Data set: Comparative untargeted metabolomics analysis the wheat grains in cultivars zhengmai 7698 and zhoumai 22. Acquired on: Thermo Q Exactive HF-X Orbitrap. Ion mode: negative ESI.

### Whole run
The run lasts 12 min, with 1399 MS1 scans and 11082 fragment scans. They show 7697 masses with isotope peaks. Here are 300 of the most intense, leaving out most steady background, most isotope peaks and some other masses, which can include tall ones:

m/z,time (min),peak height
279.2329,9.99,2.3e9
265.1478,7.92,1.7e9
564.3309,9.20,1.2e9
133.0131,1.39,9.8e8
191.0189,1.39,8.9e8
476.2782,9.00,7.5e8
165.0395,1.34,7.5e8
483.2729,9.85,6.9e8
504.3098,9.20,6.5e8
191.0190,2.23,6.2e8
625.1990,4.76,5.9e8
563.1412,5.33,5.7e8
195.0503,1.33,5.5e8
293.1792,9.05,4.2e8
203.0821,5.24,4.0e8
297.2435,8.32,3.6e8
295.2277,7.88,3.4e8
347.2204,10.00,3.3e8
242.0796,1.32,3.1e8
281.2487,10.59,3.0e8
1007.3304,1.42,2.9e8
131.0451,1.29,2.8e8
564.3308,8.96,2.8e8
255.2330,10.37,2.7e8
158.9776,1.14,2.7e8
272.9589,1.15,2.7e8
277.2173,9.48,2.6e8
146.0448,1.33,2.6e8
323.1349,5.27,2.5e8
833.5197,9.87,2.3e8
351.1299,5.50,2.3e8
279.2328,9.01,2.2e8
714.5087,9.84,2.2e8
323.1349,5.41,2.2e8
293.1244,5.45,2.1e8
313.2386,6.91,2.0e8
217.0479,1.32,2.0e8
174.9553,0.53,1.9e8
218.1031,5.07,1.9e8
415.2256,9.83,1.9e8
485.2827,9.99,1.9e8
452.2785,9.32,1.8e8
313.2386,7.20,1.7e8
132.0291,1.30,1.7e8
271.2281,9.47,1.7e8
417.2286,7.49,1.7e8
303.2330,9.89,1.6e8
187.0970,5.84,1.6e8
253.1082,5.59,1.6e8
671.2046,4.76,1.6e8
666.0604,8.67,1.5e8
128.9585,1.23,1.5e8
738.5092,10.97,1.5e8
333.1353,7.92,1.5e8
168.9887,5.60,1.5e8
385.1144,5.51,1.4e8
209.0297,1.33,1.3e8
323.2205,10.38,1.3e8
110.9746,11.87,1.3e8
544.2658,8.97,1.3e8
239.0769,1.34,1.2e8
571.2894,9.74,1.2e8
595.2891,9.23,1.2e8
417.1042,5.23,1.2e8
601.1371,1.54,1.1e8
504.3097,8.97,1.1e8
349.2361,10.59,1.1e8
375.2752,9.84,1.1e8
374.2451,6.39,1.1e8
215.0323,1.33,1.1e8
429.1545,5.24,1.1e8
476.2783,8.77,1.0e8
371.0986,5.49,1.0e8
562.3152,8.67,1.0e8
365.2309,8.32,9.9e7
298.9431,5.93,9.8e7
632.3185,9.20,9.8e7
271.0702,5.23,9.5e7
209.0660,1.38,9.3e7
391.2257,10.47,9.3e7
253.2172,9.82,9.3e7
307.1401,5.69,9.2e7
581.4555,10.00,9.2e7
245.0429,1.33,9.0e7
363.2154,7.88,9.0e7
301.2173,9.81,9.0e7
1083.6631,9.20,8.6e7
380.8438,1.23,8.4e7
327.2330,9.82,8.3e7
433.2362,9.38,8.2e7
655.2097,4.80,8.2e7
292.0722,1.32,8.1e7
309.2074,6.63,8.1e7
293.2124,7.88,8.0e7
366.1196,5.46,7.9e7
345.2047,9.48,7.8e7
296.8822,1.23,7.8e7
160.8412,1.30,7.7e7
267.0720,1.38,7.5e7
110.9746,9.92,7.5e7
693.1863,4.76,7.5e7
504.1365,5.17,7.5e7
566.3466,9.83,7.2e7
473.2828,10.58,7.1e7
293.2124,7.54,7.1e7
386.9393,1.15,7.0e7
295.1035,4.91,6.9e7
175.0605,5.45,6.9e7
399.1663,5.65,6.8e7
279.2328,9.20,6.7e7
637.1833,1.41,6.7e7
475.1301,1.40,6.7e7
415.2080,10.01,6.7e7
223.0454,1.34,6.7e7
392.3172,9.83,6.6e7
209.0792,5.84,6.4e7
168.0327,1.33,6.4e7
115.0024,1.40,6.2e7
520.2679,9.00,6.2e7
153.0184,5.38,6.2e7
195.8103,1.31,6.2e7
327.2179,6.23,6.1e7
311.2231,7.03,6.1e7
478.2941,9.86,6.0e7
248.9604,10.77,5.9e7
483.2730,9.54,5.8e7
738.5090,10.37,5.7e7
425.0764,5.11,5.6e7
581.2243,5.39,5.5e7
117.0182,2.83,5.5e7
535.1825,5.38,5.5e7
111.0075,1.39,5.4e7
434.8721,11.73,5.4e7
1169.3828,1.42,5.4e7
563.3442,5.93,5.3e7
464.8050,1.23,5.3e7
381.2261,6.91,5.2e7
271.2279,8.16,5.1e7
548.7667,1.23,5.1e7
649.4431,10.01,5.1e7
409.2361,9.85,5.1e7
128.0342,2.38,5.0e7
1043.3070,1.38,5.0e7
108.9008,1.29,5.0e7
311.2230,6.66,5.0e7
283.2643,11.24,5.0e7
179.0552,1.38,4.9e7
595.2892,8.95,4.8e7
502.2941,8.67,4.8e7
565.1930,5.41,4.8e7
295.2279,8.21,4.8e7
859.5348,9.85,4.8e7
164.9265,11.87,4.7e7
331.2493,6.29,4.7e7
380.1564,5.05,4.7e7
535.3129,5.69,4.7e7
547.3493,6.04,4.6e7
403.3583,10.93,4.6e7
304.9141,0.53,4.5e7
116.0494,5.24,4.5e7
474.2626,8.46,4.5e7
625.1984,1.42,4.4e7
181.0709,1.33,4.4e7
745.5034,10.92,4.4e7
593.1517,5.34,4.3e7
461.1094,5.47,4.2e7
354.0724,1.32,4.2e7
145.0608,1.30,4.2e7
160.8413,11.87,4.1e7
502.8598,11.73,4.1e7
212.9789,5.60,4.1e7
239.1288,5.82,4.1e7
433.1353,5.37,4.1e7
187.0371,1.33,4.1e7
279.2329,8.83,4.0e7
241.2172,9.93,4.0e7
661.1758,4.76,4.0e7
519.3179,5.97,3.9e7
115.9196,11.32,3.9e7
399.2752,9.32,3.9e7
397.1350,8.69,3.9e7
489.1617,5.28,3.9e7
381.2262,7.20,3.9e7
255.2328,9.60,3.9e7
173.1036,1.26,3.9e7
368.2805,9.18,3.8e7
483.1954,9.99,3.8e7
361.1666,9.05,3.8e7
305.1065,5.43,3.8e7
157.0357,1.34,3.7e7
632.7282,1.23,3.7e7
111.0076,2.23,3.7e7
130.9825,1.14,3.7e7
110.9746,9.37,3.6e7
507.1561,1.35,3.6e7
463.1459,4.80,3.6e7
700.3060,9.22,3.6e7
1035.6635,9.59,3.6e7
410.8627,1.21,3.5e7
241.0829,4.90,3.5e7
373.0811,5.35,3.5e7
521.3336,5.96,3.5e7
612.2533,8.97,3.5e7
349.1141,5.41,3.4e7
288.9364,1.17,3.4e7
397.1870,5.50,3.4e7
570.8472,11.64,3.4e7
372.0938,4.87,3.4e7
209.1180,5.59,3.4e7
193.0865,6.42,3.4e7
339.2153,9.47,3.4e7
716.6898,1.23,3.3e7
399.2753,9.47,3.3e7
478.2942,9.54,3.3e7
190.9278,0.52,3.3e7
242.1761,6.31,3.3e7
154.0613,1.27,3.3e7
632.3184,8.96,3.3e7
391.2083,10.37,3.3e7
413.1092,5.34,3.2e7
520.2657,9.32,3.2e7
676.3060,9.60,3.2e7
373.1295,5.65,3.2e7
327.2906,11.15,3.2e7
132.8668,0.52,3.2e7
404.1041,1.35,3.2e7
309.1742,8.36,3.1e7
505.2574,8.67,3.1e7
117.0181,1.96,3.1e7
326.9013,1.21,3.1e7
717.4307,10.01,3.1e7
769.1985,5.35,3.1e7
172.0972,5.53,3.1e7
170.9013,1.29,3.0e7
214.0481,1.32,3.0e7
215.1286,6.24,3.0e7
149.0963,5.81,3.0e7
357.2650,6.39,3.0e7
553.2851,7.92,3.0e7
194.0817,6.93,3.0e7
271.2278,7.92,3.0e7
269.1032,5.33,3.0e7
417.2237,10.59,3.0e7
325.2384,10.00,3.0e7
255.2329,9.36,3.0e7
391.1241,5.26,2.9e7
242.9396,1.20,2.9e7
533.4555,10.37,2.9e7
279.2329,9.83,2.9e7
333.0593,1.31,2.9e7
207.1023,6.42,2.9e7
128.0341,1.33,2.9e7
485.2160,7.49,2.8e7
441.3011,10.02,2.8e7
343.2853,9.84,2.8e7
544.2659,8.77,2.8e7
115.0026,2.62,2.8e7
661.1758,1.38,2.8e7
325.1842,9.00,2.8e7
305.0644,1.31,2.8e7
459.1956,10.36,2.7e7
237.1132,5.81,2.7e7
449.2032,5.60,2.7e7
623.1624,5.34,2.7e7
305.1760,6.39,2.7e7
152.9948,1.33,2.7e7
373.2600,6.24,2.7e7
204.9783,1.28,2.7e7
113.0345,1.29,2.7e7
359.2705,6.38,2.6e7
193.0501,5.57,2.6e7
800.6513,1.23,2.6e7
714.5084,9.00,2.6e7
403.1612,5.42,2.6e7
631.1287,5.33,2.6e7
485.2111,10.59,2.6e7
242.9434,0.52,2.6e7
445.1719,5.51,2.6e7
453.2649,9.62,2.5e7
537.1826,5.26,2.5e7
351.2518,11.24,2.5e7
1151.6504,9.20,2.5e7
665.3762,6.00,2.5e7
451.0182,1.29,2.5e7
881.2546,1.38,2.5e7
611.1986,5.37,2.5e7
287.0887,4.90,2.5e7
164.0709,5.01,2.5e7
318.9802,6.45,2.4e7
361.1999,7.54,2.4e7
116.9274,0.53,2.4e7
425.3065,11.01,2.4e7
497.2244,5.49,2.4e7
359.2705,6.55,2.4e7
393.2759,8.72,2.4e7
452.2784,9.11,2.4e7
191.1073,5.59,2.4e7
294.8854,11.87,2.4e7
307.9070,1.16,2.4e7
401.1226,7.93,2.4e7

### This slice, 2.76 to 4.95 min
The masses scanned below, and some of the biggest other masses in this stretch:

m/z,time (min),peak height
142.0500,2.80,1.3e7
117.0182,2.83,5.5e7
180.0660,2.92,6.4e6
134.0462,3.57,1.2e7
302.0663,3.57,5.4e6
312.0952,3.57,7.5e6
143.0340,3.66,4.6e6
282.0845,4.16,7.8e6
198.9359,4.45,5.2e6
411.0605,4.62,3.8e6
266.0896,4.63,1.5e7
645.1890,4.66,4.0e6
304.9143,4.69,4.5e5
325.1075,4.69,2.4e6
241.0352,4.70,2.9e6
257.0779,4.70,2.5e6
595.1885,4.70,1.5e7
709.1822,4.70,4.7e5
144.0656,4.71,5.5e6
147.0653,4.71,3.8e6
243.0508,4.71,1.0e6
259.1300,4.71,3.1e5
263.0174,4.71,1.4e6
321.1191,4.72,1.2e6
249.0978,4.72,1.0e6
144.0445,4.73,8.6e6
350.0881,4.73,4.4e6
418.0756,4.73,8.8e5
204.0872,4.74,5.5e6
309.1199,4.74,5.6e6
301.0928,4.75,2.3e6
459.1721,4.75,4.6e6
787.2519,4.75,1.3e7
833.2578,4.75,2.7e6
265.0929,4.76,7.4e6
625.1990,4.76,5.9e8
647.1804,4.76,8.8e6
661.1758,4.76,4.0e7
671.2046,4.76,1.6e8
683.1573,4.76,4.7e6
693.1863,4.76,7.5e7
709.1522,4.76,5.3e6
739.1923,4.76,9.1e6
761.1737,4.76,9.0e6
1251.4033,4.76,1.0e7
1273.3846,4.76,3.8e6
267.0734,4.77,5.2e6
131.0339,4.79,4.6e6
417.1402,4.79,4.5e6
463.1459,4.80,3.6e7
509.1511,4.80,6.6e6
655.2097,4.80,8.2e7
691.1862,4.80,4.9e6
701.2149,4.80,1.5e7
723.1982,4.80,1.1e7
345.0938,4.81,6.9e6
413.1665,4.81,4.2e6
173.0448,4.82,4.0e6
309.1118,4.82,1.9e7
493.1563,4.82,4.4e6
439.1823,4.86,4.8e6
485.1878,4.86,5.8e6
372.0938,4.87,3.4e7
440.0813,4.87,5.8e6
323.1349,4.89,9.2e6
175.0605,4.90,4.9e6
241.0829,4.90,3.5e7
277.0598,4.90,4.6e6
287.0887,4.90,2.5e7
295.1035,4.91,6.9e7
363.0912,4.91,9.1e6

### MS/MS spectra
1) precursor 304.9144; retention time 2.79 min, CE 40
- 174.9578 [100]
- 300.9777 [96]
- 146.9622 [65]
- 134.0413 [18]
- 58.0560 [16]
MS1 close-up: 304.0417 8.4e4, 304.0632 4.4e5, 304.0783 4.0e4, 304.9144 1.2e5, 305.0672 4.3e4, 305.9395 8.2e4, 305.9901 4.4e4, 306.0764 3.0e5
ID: Likely inorganic or metal-containing ion.

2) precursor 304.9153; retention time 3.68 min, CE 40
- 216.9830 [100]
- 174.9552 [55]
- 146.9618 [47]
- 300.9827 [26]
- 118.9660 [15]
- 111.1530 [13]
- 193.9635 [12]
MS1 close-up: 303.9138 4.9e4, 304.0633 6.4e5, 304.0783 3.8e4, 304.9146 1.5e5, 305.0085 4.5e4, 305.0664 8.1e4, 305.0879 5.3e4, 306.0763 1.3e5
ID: Likely inorganic or metal-containing ion. The spectrum may be mixed.

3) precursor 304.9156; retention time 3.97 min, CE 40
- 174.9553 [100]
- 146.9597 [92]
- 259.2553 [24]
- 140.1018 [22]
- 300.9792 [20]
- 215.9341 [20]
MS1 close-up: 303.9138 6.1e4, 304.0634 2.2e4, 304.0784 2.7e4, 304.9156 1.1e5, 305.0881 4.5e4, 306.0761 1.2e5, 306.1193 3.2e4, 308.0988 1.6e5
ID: Likely inorganic or metal-containing ion. This scan alone may not settle the call.

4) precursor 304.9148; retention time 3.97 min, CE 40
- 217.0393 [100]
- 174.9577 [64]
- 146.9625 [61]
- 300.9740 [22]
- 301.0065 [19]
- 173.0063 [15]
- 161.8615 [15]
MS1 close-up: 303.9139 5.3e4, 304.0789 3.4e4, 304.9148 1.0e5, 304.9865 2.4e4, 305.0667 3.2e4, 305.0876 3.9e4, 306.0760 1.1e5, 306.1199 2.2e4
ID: Likely inorganic or metal-containing ion. This scan alone may not settle the call. The spectrum may be mixed.

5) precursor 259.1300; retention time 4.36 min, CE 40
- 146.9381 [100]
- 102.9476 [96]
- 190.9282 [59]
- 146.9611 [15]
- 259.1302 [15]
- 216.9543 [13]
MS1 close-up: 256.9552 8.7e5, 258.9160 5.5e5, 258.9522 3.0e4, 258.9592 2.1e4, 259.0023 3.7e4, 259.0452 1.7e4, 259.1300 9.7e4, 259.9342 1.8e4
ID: Likely inorganic or metal-containing ion. The spectrum may be mixed.

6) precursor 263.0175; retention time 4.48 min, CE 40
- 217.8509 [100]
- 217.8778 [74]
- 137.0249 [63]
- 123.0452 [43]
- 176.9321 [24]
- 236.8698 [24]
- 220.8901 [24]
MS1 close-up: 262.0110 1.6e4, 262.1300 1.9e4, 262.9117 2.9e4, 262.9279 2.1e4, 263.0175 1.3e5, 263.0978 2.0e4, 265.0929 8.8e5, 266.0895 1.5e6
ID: Likely inorganic or metal-containing ion.

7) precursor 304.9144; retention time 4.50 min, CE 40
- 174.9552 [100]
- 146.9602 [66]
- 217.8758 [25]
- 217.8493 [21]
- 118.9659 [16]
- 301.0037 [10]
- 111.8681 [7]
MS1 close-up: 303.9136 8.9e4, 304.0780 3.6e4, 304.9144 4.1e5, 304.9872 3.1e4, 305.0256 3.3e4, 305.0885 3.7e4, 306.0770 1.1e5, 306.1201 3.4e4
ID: Likely inorganic or metal-containing ion.

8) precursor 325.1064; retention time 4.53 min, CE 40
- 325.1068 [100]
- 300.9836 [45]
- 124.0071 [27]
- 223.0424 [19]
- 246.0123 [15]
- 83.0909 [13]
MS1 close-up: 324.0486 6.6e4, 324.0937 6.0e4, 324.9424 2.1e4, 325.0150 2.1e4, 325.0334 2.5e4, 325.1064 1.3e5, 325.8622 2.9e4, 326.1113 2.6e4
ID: The ion is C11H21N2O7S-. This scan alone may not settle the call.

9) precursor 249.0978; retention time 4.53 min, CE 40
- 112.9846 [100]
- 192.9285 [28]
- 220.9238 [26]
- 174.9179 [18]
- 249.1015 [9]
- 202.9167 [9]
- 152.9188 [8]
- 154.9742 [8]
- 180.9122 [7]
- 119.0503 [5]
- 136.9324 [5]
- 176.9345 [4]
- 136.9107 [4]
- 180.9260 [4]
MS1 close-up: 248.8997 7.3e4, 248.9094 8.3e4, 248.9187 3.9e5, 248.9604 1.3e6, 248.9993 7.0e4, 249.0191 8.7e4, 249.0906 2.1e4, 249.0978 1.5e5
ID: Likely inorganic or metal-containing ion. The spectrum may be mixed.

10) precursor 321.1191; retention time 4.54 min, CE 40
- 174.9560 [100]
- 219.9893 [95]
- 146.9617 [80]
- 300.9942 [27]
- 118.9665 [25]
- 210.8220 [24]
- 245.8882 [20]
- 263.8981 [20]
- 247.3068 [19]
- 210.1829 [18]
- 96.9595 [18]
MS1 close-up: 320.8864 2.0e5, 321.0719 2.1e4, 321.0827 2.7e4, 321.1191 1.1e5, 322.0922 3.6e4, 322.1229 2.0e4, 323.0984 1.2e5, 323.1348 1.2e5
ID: Best ion formula, uncertain: C13H21O9-. This ion alone may not settle the call. Some main peaks are unassigned, so the spectrum may be mixed. The spectrum may be mixed.

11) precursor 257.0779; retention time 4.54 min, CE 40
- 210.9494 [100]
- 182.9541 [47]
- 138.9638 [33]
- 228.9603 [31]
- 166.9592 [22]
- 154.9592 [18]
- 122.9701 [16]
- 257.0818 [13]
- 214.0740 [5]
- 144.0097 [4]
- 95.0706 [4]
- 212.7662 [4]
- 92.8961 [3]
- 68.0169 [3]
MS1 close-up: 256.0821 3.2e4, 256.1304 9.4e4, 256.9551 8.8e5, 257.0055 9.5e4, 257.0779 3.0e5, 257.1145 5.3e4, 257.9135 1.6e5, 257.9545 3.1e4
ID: Likely inorganic or metal-containing ion. The spectrum may be mixed.

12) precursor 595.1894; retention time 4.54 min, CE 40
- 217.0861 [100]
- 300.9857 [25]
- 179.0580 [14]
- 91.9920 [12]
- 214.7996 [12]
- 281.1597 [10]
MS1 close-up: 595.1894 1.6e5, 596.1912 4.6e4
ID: Ion C24H35O17-, likely [M-H]- of C24H36O17; structure open. This scan alone may not settle the call.
Chance of each structure for C24H36O17 [M-H]-:
OCC1OC(OCC2OC(OCC3OC(Oc4ccc(O)cc4)C(O)C(O)C3O)C(O)C(O)C2O)C(O)C(O)C1O (17%)
none of these (83%)
Peaks:
217.0861 C13H13O3-
281.1597 C12H25O7-

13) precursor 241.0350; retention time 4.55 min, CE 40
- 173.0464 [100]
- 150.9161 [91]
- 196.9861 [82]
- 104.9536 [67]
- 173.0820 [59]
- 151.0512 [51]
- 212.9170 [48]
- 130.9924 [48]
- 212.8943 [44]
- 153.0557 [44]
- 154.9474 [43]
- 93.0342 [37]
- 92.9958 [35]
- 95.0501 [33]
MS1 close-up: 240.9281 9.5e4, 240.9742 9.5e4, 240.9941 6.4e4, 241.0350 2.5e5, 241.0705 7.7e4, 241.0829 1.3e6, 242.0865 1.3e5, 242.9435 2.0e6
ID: The ion is C10H9O7-. This scan alone may not settle the call. The spectrum may be mixed.

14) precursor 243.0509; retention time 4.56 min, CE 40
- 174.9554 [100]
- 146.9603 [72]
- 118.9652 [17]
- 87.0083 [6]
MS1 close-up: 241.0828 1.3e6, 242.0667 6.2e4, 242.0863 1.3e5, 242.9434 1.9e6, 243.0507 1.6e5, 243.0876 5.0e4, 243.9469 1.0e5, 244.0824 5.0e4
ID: Likely inorganic or metal-containing ion. The spectrum may be mixed.

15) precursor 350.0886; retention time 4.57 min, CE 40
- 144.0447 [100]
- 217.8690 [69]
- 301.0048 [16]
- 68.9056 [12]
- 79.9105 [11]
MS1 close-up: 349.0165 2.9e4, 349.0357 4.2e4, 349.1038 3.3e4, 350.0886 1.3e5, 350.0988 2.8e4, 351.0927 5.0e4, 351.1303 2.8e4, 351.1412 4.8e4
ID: Best ion formula, uncertain: C16H16NO8-. This scan alone may not settle the call. Some main peaks are unassigned, so the spectrum may be mixed.

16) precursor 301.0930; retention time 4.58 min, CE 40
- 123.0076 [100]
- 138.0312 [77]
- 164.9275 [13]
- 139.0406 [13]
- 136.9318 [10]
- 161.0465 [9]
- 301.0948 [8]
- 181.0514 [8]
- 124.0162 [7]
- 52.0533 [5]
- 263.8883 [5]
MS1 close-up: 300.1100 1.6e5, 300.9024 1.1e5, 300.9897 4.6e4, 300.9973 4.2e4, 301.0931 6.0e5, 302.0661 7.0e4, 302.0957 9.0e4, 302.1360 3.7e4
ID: [M-H]- of C13H18O8; a weak lead is Tachioside, COc1cc(OC2OC(CO)C(O)C(O)C2O)ccc1O or something close to it. Likely class: Organooxygen compounds.
Chance of each structure for C13H18O8 [M-H]-:
Tachioside, COc1cc(OC2OC(CO)C(O)C(O)C2O)ccc1O (18%)
Methoxybenzenediol + O-Hex, COc1cc(O)ccc1OC1OC(CO)C(O)C(O)C1O (5%)
none of these (77%)
Peaks:
138.0312 C7H6O3-•

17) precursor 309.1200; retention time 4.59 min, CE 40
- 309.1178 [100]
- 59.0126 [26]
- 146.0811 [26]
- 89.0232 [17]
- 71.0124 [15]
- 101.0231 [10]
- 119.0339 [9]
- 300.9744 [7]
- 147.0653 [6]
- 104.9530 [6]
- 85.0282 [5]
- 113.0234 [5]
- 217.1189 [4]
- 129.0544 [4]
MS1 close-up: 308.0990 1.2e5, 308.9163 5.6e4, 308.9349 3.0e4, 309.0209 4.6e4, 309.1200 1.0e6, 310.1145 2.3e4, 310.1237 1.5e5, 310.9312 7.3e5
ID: Best ion formula, uncertain: C12H21O9-. This scan alone may not settle the call.
Chance of each structure for C12H22O9 [M-H]-:
CC1OC(C)(OC2OC(CO)C(O)C(O)C2O)C(O)C1O (10%)
OCC1OC(OC2CC(O)C(O)OC2CO)C(O)CC1O (6%)
OCC1OC(OCC2CC(O)C(O)CO2)C(O)C(O)C1O (5%)
CC1OCC(OC2OC(CO)C(O)C(O)C2O)C(O)C1O (5%)
CC1OC(CO)C(O)C1OC1OC(CO)C(O)C(O)C1O (5%)
none of these (69%)
Peaks:
59.0126 C2H3O2-
71.0124 C3H3O2-
85.0282 C4H5O2-
89.0232 C3H5O3-
101.0231 C4H5O3-
113.0234 C5H5O3-
119.0339 C4H7O4-
129.0544 C6H9O3-
147.0653 C6H11O4-
309.1178 C12H21O9- (precursor)

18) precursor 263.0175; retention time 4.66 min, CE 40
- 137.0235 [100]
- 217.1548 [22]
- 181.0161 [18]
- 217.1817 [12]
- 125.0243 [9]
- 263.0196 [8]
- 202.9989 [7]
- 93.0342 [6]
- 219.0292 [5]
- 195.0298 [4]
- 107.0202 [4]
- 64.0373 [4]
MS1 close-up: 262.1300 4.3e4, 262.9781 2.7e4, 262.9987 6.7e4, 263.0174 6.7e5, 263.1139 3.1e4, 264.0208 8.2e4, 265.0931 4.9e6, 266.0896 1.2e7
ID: The ion is C10H8NaO7-. This ion alone may not settle the call.
Peaks:
93.0342 C6H5O-
125.0243 C6H5O3-
137.0235 C7H5O3-

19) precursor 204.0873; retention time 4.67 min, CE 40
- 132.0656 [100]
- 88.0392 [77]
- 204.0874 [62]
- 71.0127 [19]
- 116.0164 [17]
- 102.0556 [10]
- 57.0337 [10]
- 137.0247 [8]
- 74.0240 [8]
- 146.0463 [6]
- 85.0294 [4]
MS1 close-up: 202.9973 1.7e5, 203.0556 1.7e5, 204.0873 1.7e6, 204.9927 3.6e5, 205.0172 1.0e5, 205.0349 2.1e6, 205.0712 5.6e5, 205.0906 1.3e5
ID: The ion is C8H14NO5-.
Peaks:
57.0337 C3H5O-
71.0127 C3H3O2-
74.0240 C2H4NO2-
85.0294 C4H5O2-
88.0392 C3H6NO2-
102.0556 C4H8NO2-
132.0656 C5H10NO3-
204.0874 C8H14NO5- (precursor)

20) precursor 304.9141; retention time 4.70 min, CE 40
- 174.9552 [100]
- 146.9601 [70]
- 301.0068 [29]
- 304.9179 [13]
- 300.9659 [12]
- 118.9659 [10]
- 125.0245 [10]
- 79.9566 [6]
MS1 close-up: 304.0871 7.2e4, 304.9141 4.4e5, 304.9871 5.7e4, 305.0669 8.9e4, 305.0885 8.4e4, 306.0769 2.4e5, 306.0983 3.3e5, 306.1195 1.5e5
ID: Likely inorganic or metal-containing ion.

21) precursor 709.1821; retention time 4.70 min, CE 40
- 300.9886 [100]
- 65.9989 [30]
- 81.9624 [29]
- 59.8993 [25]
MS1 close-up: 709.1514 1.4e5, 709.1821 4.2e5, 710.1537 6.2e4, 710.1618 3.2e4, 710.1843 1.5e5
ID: Comes out with scan 12, and together they fit one molecule, C24H36O17, as [M-H]- there and [M+CF3COO]- here. The ion is then C26H36F3O19-.

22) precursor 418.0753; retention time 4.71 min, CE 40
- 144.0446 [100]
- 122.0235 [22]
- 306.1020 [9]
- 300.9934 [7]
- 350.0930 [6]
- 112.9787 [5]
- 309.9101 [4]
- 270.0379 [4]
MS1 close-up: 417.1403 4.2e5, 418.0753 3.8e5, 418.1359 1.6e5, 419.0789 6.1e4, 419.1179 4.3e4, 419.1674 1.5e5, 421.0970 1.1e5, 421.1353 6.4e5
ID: Precursor ion composition C12H21NO13P-; no structure assigned.
Peaks:
122.0235 C6H4NO2-
144.0446 C9H6NO-

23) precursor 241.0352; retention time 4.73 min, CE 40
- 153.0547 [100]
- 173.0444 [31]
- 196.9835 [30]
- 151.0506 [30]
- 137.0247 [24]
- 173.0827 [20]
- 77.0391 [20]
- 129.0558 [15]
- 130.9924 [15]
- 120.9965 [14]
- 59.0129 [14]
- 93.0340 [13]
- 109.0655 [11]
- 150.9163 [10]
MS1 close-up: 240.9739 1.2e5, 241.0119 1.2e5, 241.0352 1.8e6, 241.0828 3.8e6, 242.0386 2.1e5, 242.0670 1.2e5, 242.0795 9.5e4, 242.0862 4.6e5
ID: The ion is C10H9O7-.
Peaks:
59.0129 C2H3O2-
77.0391 C6H5-
93.0340 C6H5O-
109.0655 C7H9O-
153.0547 C8H9O3-

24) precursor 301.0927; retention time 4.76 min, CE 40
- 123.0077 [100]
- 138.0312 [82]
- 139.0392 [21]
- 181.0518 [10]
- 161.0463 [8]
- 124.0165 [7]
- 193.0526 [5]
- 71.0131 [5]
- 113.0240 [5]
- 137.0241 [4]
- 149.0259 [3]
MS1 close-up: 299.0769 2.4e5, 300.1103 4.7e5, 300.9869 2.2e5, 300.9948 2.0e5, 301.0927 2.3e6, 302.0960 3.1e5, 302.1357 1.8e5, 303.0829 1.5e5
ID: [M-H]- of C13H18O8; a weak lead is Tachioside, COc1cc(OC2OC(CO)C(O)C(O)C2O)ccc1O or something close to it. Likely class: Organooxygen compounds.
Chance of each structure for C13H18O8 [M-H]-:
Tachioside, COc1cc(OC2OC(CO)C(O)C(O)C2O)ccc1O (18%)
Methoxybenzenediol + O-Hex, COc1cc(O)ccc1OC1OC(CO)C(O)C(O)C1O (5%)
none of these (77%)
Peaks:
71.0131 C3H3O2-
113.0240 C5H5O3-
138.0312 C7H6O3-•
139.0392 C7H7O3-

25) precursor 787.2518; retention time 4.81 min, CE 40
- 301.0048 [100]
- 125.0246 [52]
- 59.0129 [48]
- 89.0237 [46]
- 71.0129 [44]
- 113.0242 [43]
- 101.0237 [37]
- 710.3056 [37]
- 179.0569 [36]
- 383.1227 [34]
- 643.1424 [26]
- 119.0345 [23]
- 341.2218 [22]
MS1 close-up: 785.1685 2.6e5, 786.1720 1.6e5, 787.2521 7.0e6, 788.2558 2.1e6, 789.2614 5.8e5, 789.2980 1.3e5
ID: Best ion formula, uncertain: C31H47O23-. This scan alone may not settle the call.
Peaks:
59.0129 C2H3O2-
71.0129 C3H3O2-
89.0237 C3H5O3-
101.0237 C4H5O3-
113.0242 C5H5O3-
119.0345 C4H7O4-
125.0246 C6H5O3-

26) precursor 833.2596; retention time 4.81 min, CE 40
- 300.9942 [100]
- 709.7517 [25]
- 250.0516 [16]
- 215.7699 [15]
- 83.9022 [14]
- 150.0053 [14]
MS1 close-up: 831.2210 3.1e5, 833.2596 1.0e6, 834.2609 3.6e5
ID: Best ion formula, uncertain: C32H49O25-. This ion alone may not settle the call. Some main peaks are unassigned, so the spectrum may be mixed.

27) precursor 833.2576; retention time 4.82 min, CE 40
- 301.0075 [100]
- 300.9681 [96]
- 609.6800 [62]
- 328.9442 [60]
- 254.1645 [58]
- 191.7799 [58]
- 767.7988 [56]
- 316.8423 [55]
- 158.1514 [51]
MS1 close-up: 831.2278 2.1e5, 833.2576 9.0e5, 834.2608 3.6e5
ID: Best ion formula, uncertain: C32H49O25-. This ion alone may not settle the call. Some main peaks are unassigned, so the spectrum may be mixed.

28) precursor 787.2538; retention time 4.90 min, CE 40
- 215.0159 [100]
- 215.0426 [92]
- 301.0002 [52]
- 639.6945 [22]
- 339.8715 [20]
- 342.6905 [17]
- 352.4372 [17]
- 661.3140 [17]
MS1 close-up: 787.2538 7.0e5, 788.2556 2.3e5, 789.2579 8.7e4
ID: Best ion formula, uncertain: C31H47O23-. This scan alone may not settle the call.

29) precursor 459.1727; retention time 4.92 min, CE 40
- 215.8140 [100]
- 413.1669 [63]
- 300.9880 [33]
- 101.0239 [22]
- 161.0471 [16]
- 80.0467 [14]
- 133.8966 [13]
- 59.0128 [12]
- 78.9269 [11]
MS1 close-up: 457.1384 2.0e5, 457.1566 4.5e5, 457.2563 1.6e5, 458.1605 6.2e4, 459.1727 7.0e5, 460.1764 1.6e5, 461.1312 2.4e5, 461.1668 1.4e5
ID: Best ion formula, uncertain: C17H31O14-. This scan alone may not settle the call. Some main peaks are unassigned, so the spectrum may be mixed.

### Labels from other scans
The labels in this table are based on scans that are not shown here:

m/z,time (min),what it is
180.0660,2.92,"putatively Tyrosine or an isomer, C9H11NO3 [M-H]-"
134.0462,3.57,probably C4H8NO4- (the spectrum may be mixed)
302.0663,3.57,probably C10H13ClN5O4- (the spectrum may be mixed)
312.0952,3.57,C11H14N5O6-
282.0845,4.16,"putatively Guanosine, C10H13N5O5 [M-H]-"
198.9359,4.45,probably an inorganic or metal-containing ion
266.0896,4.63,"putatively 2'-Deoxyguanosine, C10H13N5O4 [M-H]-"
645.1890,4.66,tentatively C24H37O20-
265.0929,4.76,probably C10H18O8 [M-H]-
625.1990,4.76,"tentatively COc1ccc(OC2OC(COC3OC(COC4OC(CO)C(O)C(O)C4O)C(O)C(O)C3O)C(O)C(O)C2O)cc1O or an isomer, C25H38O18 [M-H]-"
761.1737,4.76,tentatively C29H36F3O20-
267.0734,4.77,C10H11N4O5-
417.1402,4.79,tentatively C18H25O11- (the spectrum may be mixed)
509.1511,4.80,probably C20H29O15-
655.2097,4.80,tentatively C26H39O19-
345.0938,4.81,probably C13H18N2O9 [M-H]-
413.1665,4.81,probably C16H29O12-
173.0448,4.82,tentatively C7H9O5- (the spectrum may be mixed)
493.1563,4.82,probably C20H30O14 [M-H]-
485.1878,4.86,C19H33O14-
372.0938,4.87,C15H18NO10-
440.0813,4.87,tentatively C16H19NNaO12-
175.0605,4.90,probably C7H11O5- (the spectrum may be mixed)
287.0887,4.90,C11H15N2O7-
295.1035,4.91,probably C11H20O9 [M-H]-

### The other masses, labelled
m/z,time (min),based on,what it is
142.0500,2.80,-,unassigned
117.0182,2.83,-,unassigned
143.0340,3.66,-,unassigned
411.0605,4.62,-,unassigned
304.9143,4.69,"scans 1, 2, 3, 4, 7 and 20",probably an inorganic or metal-containing ion
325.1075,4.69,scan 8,probably C11H21N2O7S-
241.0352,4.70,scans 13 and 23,probably C10H9O7- (the spectrum may be mixed)
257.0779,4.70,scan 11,probably an inorganic or metal-containing ion
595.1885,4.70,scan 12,probably C24H36O17 [M-H]-
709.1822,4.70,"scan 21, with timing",probably [M+CF3COO]- of the molecule that gives 595.1885 (C24H36O17)
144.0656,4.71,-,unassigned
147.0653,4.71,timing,probably an in-source fragment of the molecule that gives 309.1199 (tentatively C12H21O9-)
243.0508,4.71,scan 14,probably an inorganic or metal-containing ion
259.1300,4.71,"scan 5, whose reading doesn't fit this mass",unassigned
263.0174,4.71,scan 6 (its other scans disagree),probably an inorganic or metal-containing ion
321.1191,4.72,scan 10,tentatively C13H21O9- (the spectrum may be mixed)
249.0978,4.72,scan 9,probably an inorganic or metal-containing ion
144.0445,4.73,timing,probably an in-source fragment of the molecule that gives 350.0881 (tentatively C16H16NO8-)
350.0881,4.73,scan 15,tentatively C16H16NO8- (the spectrum may be mixed)
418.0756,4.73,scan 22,C12H21NO13P-
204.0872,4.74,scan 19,C8H14NO5-
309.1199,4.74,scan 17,tentatively C12H21O9-
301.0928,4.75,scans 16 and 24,"tentatively Tachioside or an isomer, C13H18O8 [M-H]-"
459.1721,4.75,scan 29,tentatively C17H31O14- (the spectrum may be mixed)
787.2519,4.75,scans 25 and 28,tentatively C31H47O23-
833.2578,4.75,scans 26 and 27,tentatively C32H49O25- (the spectrum may be mixed)
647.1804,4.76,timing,probably [M+Na-2H]- of the molecule that gives 625.1990 (C25H38O18)
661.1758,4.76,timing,probably [M+Cl]- of the molecule that gives 625.1990 (C25H38O18)
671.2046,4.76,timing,probably [M+HCOO]- of the molecule that gives 625.1990 (C25H38O18)
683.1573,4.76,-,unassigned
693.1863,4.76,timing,probably [M-H+HCOONa]- of the molecule that gives 625.1990 (C25H38O18)
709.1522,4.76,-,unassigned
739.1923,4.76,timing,probably [M+CF3COO]- of the molecule that gives 625.1990 (C25H38O18)
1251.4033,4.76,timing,probably [2M-H]- of the molecule that gives 625.1990 (C25H38O18)
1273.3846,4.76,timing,probably [2M+Na-2H]- of the molecule that gives 625.1990 (C25H38O18)
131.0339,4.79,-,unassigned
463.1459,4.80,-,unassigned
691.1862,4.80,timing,probably [M+Cl]- of the molecule that gives 655.2097 (tentatively C26H40O19)
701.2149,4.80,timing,probably [M+HCOO]- of the molecule that gives 655.2097 (tentatively C26H40O19)
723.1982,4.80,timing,probably [M-H+HCOONa]- of the molecule that gives 655.2097 (tentatively C26H40O19)
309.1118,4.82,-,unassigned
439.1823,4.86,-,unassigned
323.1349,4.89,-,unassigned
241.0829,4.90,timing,probably [M-H]- of the molecule that gives 287.0887 (C10H14N2O5)
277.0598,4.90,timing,probably [M+Cl]- of the molecule that gives 287.0887 (C10H14N2O5)
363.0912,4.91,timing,probably [M-H+HCOONa]- of the molecule that gives 295.1035 (C11H20O9)

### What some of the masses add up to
- At 4.70 min, 2 masses probably come from one molecule, C24H36O17: 595.1885 [M-H]- and 709.1822 [M+CF3COO]-.
- At 4.76 min, 8 masses probably come from one molecule, tentatively COc1ccc(OC2OC(COC3OC(COC4OC(CO)C(O)C(O)C4O)C(O)C(O)C3O)C(O)C(O)C2O)cc1O or an isomer (C25H38O18): 625.1990 [M-H]-, 671.2046 [M+HCOO]-, 661.1758 [M+Cl]-, 647.1804 [M+Na-2H]-, 693.1863 [M-H+HCOONa]-, 739.1923 [M+CF3COO]-, 1251.4033 [2M-H]- and 1273.3846 [2M+Na-2H]-.
- At 4.80 min, 4 masses probably come from one molecule, C26H40O19: 655.2097 [M-H]-, 701.2149 [M+HCOO]-, 691.1862 [M+Cl]- and 723.1982 [M-H+HCOONa]-.
- At 4.90 min, 3 masses probably come from one molecule, C10H14N2O5: 287.0887 [M+HCOO]-, 241.0829 [M-H]- and 277.0598 [M+Cl]-.
- At 4.91 min, 2 masses probably come from one molecule, C11H20O9: 295.1035 [M-H]- and 363.0912 [M-H+HCOONa]-.